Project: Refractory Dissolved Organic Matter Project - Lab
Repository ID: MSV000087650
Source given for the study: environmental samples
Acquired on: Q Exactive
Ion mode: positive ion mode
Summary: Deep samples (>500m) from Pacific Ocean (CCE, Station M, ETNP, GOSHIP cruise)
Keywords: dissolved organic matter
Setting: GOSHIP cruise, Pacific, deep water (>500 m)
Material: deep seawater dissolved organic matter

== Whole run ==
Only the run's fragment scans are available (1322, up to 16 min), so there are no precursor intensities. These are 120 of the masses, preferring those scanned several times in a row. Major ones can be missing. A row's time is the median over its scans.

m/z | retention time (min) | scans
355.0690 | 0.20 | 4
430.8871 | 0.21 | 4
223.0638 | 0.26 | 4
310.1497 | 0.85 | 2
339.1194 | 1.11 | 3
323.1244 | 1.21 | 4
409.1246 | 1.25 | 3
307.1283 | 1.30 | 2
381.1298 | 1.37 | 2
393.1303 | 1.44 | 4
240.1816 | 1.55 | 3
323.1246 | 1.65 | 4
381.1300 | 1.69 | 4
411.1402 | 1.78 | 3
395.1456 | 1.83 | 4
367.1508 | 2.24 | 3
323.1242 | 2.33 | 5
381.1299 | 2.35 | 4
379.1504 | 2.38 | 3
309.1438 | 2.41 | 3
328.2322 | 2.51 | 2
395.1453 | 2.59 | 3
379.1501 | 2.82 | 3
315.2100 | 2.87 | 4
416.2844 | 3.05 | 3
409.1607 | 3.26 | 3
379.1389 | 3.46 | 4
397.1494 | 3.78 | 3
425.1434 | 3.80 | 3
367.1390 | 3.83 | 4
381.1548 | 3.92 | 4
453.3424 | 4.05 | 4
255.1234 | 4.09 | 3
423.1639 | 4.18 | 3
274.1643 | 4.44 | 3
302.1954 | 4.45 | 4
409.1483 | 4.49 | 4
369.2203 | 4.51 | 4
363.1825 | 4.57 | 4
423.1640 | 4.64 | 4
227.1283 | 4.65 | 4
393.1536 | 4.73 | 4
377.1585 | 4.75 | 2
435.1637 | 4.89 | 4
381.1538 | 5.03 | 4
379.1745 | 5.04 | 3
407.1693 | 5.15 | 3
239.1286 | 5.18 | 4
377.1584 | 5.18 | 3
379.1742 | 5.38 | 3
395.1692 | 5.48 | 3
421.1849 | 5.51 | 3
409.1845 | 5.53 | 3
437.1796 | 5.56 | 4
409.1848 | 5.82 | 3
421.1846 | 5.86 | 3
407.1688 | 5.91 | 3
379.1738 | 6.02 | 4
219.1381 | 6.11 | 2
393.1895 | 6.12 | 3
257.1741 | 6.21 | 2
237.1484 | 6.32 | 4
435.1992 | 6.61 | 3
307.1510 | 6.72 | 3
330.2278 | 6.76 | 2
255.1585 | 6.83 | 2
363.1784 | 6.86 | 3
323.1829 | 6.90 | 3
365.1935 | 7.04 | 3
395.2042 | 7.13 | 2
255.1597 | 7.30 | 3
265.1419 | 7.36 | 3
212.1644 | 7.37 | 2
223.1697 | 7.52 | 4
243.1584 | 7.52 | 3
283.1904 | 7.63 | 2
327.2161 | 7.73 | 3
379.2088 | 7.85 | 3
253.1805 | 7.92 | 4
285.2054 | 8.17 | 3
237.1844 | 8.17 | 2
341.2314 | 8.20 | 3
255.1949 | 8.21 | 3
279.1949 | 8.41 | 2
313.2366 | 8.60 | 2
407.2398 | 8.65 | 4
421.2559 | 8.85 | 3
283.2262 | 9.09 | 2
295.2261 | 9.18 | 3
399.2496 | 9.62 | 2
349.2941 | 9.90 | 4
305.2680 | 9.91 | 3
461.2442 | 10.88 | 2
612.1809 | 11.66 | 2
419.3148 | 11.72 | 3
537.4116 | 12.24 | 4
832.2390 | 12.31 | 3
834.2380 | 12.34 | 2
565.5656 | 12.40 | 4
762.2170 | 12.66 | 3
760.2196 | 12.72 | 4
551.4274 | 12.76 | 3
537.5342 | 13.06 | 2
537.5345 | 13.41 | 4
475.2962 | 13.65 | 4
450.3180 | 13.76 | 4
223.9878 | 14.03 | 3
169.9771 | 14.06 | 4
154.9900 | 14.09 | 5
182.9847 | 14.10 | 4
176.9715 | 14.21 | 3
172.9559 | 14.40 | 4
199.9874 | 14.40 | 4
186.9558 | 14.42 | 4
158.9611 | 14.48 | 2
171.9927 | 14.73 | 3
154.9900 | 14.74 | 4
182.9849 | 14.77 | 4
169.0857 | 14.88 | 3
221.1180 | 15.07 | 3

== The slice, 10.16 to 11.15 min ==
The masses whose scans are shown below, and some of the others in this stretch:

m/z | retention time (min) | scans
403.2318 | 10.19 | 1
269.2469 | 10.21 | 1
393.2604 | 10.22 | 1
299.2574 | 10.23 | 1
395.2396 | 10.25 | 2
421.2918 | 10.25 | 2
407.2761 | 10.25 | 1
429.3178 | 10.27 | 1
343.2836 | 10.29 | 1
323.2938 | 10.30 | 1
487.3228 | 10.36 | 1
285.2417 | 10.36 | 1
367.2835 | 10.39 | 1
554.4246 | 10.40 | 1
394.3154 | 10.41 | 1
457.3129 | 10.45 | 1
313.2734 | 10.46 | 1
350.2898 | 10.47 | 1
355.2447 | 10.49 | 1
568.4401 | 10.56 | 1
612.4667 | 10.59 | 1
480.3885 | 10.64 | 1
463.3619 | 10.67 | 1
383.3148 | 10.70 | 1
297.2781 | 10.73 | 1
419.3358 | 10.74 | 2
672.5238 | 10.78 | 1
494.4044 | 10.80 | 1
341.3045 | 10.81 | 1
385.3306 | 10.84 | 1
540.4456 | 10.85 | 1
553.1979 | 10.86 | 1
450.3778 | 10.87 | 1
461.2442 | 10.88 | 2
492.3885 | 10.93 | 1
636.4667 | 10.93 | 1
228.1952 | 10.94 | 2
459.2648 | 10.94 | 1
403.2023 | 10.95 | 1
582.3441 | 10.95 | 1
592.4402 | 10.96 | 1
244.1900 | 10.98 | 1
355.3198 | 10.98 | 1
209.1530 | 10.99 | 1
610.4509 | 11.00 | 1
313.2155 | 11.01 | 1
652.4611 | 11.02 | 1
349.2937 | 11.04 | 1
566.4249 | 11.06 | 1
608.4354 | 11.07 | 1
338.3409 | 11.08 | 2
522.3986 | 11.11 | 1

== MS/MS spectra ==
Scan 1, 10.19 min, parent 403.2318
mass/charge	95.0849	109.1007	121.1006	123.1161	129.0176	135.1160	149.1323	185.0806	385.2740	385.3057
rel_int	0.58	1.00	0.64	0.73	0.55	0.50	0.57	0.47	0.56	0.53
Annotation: Likely formula C20H34O8 ([M+H]+, ion C20H35O8+). (p = 0.81).
Candidates for C20H34O8 [M+H]+, with the chance of each: 9% 2-hydroxy-2-(2-oxo-2-tetradecanoyloxyethyl)butanedioic acid, CCCCCCCCCCCCCC(=O)OC(=O)CC(O)(CC(=O)O)C(=O)O; 4% CCCCC(CCCC)(CCCC)C(=O)OC(=O)CC(O)(CC(=O)O)C(=O)O; 87% something else
Peak assignments: m/z 95.0849 C7H11+; m/z 109.1007 C8H13+; m/z 121.1006 C9H13+; m/z 123.1161 C9H15+; m/z 129.0176 C5H5O4+; m/z 135.1160 C10H15+; m/z 149.1323 C11H17+; m/z 185.0806 C9H13O4+

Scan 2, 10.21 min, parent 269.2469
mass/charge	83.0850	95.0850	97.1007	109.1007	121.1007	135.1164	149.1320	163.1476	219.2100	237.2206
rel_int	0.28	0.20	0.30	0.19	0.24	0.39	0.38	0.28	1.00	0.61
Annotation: Ion formula C17H33O2+; adduct and structure open. (p = 1.00). Class: Fatty Acyls.
Candidates for C17H34O3 [M+H-H2O]+, with the chance of each: 7% methyl 7-hydroxyhexadecanoate, CCCCCCCCCC(O)CCCCCC(=O)OC; 7% methyl 10-hydroxyhexadecanoate, CCCCCCC(O)CCCCCCCCC(=O)OC; 6% methyl 8-hydroxyhexadecanoate, CCCCCCCCC(O)CCCCCCC(=O)OC; 5% methyl 6-hydroxyhexadecanoate, CCCCCCCCCCC(O)CCCCC(=O)OC; 3% methyl 9-hydroxyhexadecanoate, CCCCCCCC(O)CCCCCCCC(=O)OC; 72% something else
Peak assignments: m/z 83.0850 C6H11+; m/z 95.0850 C7H11+; m/z 97.1007 C7H13+; m/z 109.1007 C8H13+; m/z 121.1007 C9H13+; m/z 135.1164 C10H15+; m/z 219.2100 C16H27+; m/z 237.2206 C16H29O+

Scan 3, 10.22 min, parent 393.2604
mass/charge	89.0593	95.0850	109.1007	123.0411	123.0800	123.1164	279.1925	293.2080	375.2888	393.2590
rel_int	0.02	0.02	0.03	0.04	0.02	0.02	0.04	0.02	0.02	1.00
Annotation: Tentative composition C21H38NaO5+. (p = 0.54).
Peak assignments: m/z 95.0850 C7H11+; m/z 109.1007 C8H13+; m/z 123.0411 C5H8NaO2+; m/z 123.0800 C8H11O+; m/z 123.1164 C9H15+; m/z 279.1925 C15H28NaO3+; m/z 293.2080 C16H30NaO3+; m/z 393.2590 precursor

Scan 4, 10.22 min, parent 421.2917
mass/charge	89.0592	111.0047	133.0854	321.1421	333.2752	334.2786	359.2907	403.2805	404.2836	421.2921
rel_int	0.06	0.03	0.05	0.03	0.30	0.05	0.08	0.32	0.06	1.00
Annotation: Likely formula C23H42O5 ([M+Na]+, ion C23H42NaO5+). (p = 1.00).
Peak assignments: m/z 111.0047 C3H4NaO3+; m/z 333.2752 C20H38NaO2+; m/z 359.2907 C22H40NaO2+; m/z 403.2805 C23H40NaO4+; m/z 421.2921 precursor

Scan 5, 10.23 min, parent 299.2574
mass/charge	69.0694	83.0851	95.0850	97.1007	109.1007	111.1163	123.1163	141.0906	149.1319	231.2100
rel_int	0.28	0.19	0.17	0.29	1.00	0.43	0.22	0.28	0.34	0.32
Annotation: Likely formula C18H34O3 ([M+H]+, ion C18H35O3+). (p = 0.86).
Peak assignments: m/z 69.0694 C5H9+; m/z 83.0851 C6H11+; m/z 95.0850 C7H11+; m/z 97.1007 C7H13+; m/z 109.1007 C8H13+; m/z 111.1163 C8H15+; m/z 123.1163 C9H15+; m/z 141.0906 C8H13O2+; m/z 149.1319 C11H17+; m/z 231.2100 C17H27+

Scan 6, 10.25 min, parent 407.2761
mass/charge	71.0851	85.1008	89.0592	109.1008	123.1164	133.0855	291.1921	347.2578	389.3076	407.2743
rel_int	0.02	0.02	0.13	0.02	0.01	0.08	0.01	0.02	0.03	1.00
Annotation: Tentative formulas, best first: C22H40NaO5+, score 0.28. Small ions: 133.0855 C6H13O3+, 123.1164 C9H15+, 109.1008 C8H13+, 89.0592 C4H9O2+, 85.1008 C6H13+, 71.0851 C5H11+.

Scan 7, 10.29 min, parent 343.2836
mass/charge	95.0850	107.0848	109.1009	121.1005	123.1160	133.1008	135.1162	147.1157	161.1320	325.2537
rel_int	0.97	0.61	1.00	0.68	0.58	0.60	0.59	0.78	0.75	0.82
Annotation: Tentative composition C20H39O4+. (p = 0.76).
Peak assignments: m/z 95.0850 C7H11+; m/z 107.0848 C8H11+; m/z 109.1009 C8H13+; m/z 121.1005 C9H13+; m/z 123.1160 C9H15+; m/z 133.1008 C10H13+; m/z 135.1162 C10H15+; m/z 147.1157 C11H15+; m/z 161.1320 C12H17+

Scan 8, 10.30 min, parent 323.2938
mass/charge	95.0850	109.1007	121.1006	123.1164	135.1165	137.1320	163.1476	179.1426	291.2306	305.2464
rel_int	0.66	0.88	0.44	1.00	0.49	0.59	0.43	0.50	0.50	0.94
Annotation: Tentative composition C21H39O2+. The call may need more than this one scan. (p = 0.58).
Peak assignments: m/z 95.0850 C7H11+; m/z 109.1007 C8H13+; m/z 121.1006 C9H13+; m/z 123.1164 C9H15+; m/z 135.1165 C10H15+; m/z 137.1320 C10H17+; m/z 163.1476 C12H19+; m/z 179.1426 C12H19O+

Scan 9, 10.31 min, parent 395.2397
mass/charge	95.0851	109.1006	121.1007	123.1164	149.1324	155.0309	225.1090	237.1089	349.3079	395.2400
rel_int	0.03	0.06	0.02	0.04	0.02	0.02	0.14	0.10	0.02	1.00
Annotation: Tentative composition C20H36NaO6+. (p = 0.59).
Peak assignments: m/z 95.0851 C7H11+; m/z 109.1006 C8H13+; m/z 121.1007 C9H13+; m/z 123.1164 C9H15+; m/z 149.1324 C11H17+; m/z 155.0309 C5H8NaO4+; m/z 225.1090 C10H18NaO4+; m/z 237.1089 C11H18NaO4+; m/z 395.2400 precursor

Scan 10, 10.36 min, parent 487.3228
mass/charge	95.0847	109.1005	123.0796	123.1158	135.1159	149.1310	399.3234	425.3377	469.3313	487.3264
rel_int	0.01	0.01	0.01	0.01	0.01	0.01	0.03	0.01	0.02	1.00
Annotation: Small ions: 135.1159 C10H15+, 123.1158 C9H15+, 123.0796 C8H11O+, 109.1005 C8H13+, 95.0847 C7H11+.

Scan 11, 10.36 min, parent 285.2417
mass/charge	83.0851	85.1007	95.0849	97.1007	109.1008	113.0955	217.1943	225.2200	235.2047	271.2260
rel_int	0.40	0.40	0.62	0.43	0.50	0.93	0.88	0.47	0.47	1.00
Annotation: Ion formula C17H33O3+; adduct and structure open. (p = 1.00).
Peak assignments: m/z 83.0851 C6H11+; m/z 85.1007 C6H13+; m/z 95.0849 C7H11+; m/z 97.1007 C7H13+; m/z 109.1008 C8H13+; m/z 113.0955 C7H13O+; m/z 217.1943 C16H25+; m/z 225.2200 C15H29O+; m/z 235.2047 C16H27O+; m/z 271.2260 C16H31O3+

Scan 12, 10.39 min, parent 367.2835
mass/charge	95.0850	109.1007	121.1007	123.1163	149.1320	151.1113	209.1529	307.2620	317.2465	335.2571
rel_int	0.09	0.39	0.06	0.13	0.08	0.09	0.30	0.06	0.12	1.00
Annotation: Ion formula C22H39O4+; adduct and structure open. (p = 0.98).
Peak assignments: m/z 95.0850 C7H11+; m/z 109.1007 C8H13+; m/z 121.1007 C9H13+; m/z 123.1163 C9H15+; m/z 149.1320 C11H17+; m/z 151.1113 C10H15O+; m/z 209.1529 C13H21O2+; m/z 307.2620 C20H35O2+; m/z 317.2465 C21H33O2+; m/z 335.2571 C21H35O3+

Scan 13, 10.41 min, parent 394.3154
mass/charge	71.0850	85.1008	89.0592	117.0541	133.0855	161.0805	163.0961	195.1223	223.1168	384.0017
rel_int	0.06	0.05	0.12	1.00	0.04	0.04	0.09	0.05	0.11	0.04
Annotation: Likely formula C20H40O6 ([M+NH4]+, ion C20H44NO6+). (p = 0.96). Class: Carboxylic acids and derivatives.
Candidates for C20H40O6 [M+NH4]+, with the chance of each: 12% CCCCCCCCCCCOCCOCCOCCOCC(=O)OC (in silico); 88% something else
Peak assignments: m/z 71.0850 C5H11+; m/z 85.1008 C6H13+; m/z 89.0592 C4H9O2+; m/z 117.0541 C5H9O3+; m/z 133.0855 C6H13O3+; m/z 163.0961 C7H15O4+; m/z 195.1223 C8H19O5+; m/z 223.1168 C9H19O6+

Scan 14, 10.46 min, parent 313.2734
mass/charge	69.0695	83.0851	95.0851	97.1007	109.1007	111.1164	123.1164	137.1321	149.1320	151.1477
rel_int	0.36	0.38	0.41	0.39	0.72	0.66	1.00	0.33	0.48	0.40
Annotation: Ion formula C19H37O3+; adduct and structure open. (p = 1.00).
Peak assignments: m/z 69.0695 C5H9+; m/z 83.0851 C6H11+; m/z 95.0851 C7H11+; m/z 97.1007 C7H13+; m/z 109.1007 C8H13+; m/z 111.1164 C8H15+; m/z 123.1164 C9H15+; m/z 137.1321 C10H17+; m/z 149.1320 C11H17+; m/z 151.1477 C11H19+

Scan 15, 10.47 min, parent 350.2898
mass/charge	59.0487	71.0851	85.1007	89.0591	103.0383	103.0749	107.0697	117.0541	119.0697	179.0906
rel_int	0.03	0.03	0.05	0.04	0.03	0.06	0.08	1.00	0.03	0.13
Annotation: Likely formula C18H36O5 ([M+NH4]+, ion C18H40NO5+). (p = 0.88).
Candidates for C18H36O5 [M+NH4]+, with the chance of each: 8% CCCCCCCCCCCOCCOCCOCC(=O)OC (in silico); 4% CCCCCCCCCCCOCCOCCOCCOC=O (in silico); 88% something else
Peak assignments: m/z 85.1007 C6H13+; m/z 103.0749 C5H11O2+; m/z 107.0697 C4H11O3+; m/z 117.0541 C5H9O3+; m/z 179.0906 C7H15O5+

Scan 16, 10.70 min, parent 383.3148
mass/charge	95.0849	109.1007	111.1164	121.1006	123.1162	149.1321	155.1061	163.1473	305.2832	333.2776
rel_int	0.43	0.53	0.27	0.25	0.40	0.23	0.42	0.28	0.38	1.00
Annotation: Ion formula C23H43O4+; adduct and structure open. (p = 0.97).
Peak assignments: m/z 95.0849 C7H11+; m/z 109.1007 C8H13+; m/z 111.1164 C8H15+; m/z 121.1006 C9H13+; m/z 123.1162 C9H15+; m/z 149.1321 C11H17+; m/z 155.1061 C9H15O2+; m/z 163.1473 C12H19+; m/z 305.2832 C21H37O+; m/z 333.2776 C22H37O2+

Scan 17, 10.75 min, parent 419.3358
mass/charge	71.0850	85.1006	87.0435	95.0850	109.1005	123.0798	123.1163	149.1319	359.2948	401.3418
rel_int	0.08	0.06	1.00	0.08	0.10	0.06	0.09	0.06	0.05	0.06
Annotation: Likely formula C23H46O6 ([M+H]+, ion C23H47O6+). A better scan would help confirm this. (p = 0.81).
Candidates for C23H46O6 [M+H]+, with the chance of each: 21% 2-[2-[2-(2-tridecoxyethoxy)ethoxy]ethoxy]ethyl acetate, CCCCCCCCCCCCCOCCOCCOCCOCCOC(C)=O; 3% CCCCOCCOCCOCCOCCCC(=O)OCCC(C)CC(C)(C)C; 76% something else
Peak assignments: m/z 71.0850 C5H11+; m/z 85.1006 C6H13+; m/z 87.0435 C4H7O2+; m/z 95.0850 C7H11+; m/z 109.1005 C8H13+; m/z 123.0798 C8H11O+; m/z 123.1163 C9H15+; m/z 149.1319 C11H17+

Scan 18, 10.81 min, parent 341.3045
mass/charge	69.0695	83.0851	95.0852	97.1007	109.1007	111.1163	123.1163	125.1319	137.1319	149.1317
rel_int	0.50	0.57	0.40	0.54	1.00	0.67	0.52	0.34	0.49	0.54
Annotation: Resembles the [M+H]+ spectrum of Methyl 12-hydroxyoctadecanoate (CCCCCCC(O)CCCCCCCCCCC(=O)OC, m/z 315.2894); the precursor differs by +C2H2. Formula C21H40O3, [M+H]+. Treat the relationship as a lead only.
Peak assignments: m/z 69.0695 C5H9+; m/z 83.0851 C6H11+; m/z 95.0852 C7H11+; m/z 97.1007 C7H13+; m/z 109.1007 C8H13+; m/z 111.1163 C8H15+; m/z 123.1163 C9H15+; m/z 125.1319 C9H17+; m/z 137.1319 C10H17+; m/z 149.1317 C11H17+

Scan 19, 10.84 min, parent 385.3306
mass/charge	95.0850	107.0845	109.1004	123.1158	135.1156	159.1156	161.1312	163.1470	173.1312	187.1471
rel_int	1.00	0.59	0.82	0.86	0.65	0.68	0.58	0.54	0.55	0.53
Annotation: Tentative composition C23H45O4+. (p = 0.81).
Peak assignments: m/z 95.0850 C7H11+; m/z 107.0845 C8H11+; m/z 109.1004 C8H13+; m/z 123.1158 C9H15+; m/z 135.1156 C10H15+; m/z 159.1156 C12H15+; m/z 161.1312 C12H17+; m/z 163.1470 C12H19+; m/z 173.1312 C13H17+; m/z 187.1471 C14H19+

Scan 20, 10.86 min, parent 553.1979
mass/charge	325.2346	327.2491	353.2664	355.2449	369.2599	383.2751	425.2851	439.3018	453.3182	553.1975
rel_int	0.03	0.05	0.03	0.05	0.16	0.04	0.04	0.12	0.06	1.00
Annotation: No annotation.

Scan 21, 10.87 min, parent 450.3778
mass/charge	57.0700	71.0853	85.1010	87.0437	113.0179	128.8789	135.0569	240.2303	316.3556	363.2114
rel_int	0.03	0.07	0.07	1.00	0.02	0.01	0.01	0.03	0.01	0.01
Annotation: Likely formula C24H48O6 ([M+NH4]+, ion C24H52NO6+). (p = 0.98).
Candidates for C24H48O6 [M+NH4]+, with the chance of each: 16% CCCCCCCCCCCCCCOCCOCCOCCOCCOC(C)=O (in silico); 84% something else
Peak assignments: m/z 71.0853 C5H11+; m/z 85.1010 C6H13+; m/z 87.0437 C4H7O2+

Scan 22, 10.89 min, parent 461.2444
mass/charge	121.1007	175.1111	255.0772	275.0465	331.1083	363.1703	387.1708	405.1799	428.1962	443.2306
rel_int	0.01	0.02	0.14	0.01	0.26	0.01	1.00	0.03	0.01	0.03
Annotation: Tentative formulas, best first: C26H38O5P+, score 0.76; C27H38ClO4+, score 0.14. The first would be C26H37O5P as [M+H]+. Under C26H38O5P+: fragment formulas: 387.1708 C22H28O4P+, 331.1083 C18H20O4P+, 255.0772 C12H16O4P+.

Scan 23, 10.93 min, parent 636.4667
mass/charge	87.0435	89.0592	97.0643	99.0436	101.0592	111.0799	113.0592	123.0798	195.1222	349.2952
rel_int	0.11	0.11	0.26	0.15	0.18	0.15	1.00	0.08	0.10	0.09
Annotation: Likely formula C33H62O10 ([M+NH4]+, ion C33H66NO10+). (p = 0.83).
Peak assignments: m/z 87.0435 C4H7O2+; m/z 89.0592 C4H9O2+; m/z 97.0643 C6H9O+; m/z 99.0436 C5H7O2+; m/z 101.0592 C5H9O2+; m/z 111.0799 C7H11O+; m/z 113.0592 C6H9O2+; m/z 123.0798 C8H11O+; m/z 195.1222 C8H19O5+

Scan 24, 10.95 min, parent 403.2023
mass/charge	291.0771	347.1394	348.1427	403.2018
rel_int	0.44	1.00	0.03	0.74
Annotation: Likely formula C23H31O4P ([M+H]+, ion C23H32O4P+). (p = 0.76).
Candidates for C23H31O4P [M+H]+, with the chance of each: 21% Cc1cc2c(c(C(C)(C)C)c1)OP(=O)(O)Oc1c(cc(C)cc1C(C)(C)C)C2; 79% something else
Peak assignments: m/z 291.0771 C15H16O4P+; m/z 347.1394 C19H24O4P+; m/z 403.2018 precursor

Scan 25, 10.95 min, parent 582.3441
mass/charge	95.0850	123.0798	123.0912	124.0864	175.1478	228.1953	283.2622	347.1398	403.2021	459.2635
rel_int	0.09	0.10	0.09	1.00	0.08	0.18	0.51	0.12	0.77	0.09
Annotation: Small ions: 124.0864 C6H10N3+, 123.0912 C7H11N2+, 123.0798 C8H11O+, 95.0850 C7H11+.

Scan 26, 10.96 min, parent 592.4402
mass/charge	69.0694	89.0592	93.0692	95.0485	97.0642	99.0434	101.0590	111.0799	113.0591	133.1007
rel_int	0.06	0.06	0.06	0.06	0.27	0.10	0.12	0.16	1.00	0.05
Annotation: Tentative formulas, best first: C31H62NO9+, score 0.80. Under C31H62NO9+: fragment formulas: 133.1007 C10H13+, 113.0591 C6H9O2+, 111.0799 C7H11O+, 101.0590 C5H9O2+, 99.0434 C5H7O2+, 97.0642 C6H9O+, 95.0485 C6H7O+, 93.0692 C7H9+, 69.0694 C5H9+.

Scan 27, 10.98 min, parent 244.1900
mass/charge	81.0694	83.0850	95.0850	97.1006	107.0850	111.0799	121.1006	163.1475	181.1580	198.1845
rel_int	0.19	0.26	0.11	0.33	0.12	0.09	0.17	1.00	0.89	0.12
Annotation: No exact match. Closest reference: Brassylic acid, O=C(O)CCCCCCCCCCCC(=O)O ([M+H]+ 245.1747), shifted by -0.9840 (+HN -O). So [M+H]+ of C13H25NO3. Most simply O replaced by NH (such as acid to amide), position undetermined. The formula is firmer than the structure.
Peak assignments: m/z 81.0694 C6H9+; m/z 83.0850 C6H11+; m/z 95.0850 C7H11+; m/z 97.1006 C7H13+; m/z 107.0850 C8H11+; m/z 111.0799 C7H11O+; m/z 121.1006 C9H13+; m/z 163.1475 C12H19+; m/z 181.1580 C12H21O+; m/z 198.1845 C12H24NO+

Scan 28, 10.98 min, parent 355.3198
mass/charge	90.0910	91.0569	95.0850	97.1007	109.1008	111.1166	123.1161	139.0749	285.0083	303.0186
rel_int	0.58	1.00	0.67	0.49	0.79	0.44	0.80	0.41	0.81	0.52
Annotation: Likely formula C22H42O3 ([M+H]+, ion C22H43O3+). (p = 0.71).
Peak assignments: m/z 95.0850 C7H11+; m/z 97.1007 C7H13+; m/z 109.1008 C8H13+; m/z 111.1166 C8H15+; m/z 123.1161 C9H15+; m/z 139.0749 C8H11O2+

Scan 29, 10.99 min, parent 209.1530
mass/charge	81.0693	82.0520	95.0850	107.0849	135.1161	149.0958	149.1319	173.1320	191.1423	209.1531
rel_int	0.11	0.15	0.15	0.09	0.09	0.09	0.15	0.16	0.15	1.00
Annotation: Ion formula C13H21O2+; adduct and structure open. (p = 1.00).
Peak assignments: m/z 81.0693 C6H9+; m/z 95.0850 C7H11+; m/z 107.0849 C8H11+; m/z 135.1161 C10H15+; m/z 149.0958 C10H13O+; m/z 149.1319 C11H17+; m/z 173.1320 C13H17+; m/z 191.1423 C13H19O+; m/z 209.1531 precursor

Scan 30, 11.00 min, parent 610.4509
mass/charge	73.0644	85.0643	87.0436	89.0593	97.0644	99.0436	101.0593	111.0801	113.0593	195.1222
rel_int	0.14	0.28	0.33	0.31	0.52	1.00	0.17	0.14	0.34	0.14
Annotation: Tentative formulas, best first: C31H64NO10+, score 0.70. The first would be C31H60O10 as [M+NH4]+. Under C31H64NO10+: fragment formulas: 195.1222 C8H19O5+, 113.0593 C6H9O2+, 111.0801 C7H11O+, 101.0593 C5H9O2+, 99.0436 C5H7O2+, 97.0644 C6H9O+, 89.0593 C4H9O2+, 87.0436 C4H7O2+, 85.0643 C5H9O+, 73.0644 C4H9O+.

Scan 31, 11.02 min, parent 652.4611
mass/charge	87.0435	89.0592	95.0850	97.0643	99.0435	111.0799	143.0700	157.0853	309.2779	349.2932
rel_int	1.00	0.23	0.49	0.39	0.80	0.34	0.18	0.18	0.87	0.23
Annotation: Tentative formulas, best first: C33H66NO11+, score 0.67. The first would be C33H62O11 as [M+NH4]+. Under C33H66NO11+: assigned ions: 349.2932 C19H41O5+, 309.2779 C20H37O2+, 157.0853 C8H13O3+, 143.0700 C7H11O3+, 111.0799 C7H11O+, 99.0435 C5H7O2+, 97.0643 C6H9O+, 95.0850 C7H11+, 89.0592 C4H9O2+, 87.0435 C4H7O2+.

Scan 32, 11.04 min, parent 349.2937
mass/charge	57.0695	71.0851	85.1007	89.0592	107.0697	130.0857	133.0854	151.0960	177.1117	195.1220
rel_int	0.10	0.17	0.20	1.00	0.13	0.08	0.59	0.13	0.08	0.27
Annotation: Likely formula C19H40O5 ([M+H]+, ion C19H41O5+). (p = 0.98).
Candidates for C19H40O5 [M+H]+, with the chance of each: 43% 2-[2-[2-(2-undecoxyethoxy)ethoxy]ethoxy]ethanol, CCCCCCCCCCCOCCOCCOCCOCCO; 57% something else
Peak assignments: m/z 57.0695 C4H9+; m/z 71.0851 C5H11+; m/z 85.1007 C6H13+; m/z 107.0697 C4H11O3+; m/z 151.0960 C6H15O4+; m/z 195.1220 C8H19O5+

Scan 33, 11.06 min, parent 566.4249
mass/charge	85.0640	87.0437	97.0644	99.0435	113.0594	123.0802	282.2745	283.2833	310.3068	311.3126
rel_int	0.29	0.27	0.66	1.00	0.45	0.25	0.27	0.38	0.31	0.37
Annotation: Tentative formulas, best first: C29H60NO9+, score 0.56. Under C29H60NO9+: peaks explained: 123.0802 C8H11O+, 113.0594 C6H9O2+, 99.0435 C5H7O2+, 97.0644 C6H9O+, 87.0437 C4H7O2+, 85.0640 C5H9O+.

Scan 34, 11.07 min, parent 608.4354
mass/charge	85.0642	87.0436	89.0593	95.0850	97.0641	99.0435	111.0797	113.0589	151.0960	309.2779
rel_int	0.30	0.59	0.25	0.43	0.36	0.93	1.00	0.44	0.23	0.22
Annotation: Tentative formulas, best first: C31H62NO10+, score 0.72. Under C31H62NO10+: fragment formulas: 309.2779 C20H37O2+, 151.0960 C6H15O4+, 113.0589 C6H9O2+, 111.0797 C7H11O+, 99.0435 C5H7O2+, 97.0641 C6H9O+, 95.0850 C7H11+, 89.0593 C4H9O2+, 87.0436 C4H7O2+, 85.0642 C5H9O+.

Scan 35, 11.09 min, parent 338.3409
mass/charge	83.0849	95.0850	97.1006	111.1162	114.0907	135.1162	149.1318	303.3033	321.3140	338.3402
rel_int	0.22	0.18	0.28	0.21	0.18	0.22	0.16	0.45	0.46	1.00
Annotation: Likely formula C22H43NO ([M+H]+, ion C22H44NO+). (p = 1.00). Class: Fatty Acyls.
Peak assignments: m/z 83.0849 C6H11+; m/z 95.0850 C7H11+; m/z 97.1006 C7H13+; m/z 111.1162 C8H15+; m/z 114.0907 C6H12NO+; m/z 135.1162 C10H15+; m/z 149.1318 C11H17+; m/z 303.3033 C22H39+; m/z 321.3140 C22H41O+; m/z 338.3402 precursor

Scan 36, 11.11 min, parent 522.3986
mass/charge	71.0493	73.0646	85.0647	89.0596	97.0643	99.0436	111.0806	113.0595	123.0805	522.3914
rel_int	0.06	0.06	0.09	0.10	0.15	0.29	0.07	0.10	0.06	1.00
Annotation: Tentative formulas, best first: C27H56NO8+, score 0.84. Under C27H56NO8+: fragment formulas: 123.0805 C8H11O+, 113.0595 C6H9O2+, 111.0806 C7H11O+, 99.0436 C5H7O2+, 97.0643 C6H9O+, 85.0647 C5H9O+, 73.0646 C4H9O+, 71.0493 C4H7O+.

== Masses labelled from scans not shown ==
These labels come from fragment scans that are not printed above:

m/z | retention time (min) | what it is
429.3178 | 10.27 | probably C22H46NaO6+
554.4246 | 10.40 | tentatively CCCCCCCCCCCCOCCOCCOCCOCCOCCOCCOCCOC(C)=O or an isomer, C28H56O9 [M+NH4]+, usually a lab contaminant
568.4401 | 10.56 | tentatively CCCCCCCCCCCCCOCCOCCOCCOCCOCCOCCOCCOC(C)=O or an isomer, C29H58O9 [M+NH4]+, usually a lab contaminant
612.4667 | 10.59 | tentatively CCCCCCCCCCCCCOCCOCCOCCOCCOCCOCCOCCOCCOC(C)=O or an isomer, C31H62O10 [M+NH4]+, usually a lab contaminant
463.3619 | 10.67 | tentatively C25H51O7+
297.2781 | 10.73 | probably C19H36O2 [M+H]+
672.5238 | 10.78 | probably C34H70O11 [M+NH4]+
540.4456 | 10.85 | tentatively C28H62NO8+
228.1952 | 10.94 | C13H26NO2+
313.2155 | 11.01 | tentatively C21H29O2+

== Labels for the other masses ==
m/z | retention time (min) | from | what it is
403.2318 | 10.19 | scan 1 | probably C20H34O8 [M+H]+
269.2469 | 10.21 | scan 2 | C17H33O2+
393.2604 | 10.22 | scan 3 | tentatively C21H38NaO5+
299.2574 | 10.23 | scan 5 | probably C18H34O3 [M+H]+
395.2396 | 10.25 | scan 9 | tentatively C20H36NaO6+
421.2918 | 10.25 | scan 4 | probably C23H42O5 [M+Na]+
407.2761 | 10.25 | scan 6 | not assigned
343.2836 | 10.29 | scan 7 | tentatively C20H39O4+
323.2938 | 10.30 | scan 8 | tentatively C21H39O2+
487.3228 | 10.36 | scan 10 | not assigned
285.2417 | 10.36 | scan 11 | C17H33O3+
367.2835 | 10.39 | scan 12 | C22H39O4+
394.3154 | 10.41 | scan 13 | probably C20H40O6 [M+NH4]+
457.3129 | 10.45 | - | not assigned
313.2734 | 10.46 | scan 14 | C19H37O3+
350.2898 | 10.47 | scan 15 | probably C18H36O5 [M+NH4]+
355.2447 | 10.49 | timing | probably [M+Na]+ of the molecule that gives 350.2898 (C18H36O5)
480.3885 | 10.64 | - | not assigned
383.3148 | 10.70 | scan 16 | C23H43O4+
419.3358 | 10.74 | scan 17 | probably C23H46O6 [M+H]+
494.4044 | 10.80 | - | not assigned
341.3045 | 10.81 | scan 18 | probably C21H40O3 [M+H]+
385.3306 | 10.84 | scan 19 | tentatively C23H45O4+
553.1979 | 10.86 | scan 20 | not assigned
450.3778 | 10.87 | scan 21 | probably C24H48O6 [M+NH4]+
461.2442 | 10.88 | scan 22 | not assigned
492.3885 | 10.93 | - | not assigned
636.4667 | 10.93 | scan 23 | probably C33H62O10 [M+NH4]+
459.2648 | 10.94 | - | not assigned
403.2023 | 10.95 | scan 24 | probably C23H31O4P [M+H]+
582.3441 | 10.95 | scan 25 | not assigned
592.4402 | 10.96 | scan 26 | not assigned
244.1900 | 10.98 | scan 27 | probably C13H25NO3 [M+H]+
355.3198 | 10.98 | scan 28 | probably C22H42O3 [M+H]+
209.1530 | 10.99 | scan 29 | C13H21O2+
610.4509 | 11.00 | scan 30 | not assigned
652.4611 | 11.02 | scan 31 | not assigned
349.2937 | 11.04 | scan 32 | probably C19H40O5 [M+H]+
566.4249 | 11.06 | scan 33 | not assigned
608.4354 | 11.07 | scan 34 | not assigned
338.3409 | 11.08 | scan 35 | probably C22H43NO [M+H]+
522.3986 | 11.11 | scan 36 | not assigned

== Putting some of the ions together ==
- At 10.47 min, 2 masses probably come from one molecule, C18H36O5: 350.2898 [M+NH4]+ and 355.2447 [M+Na]+.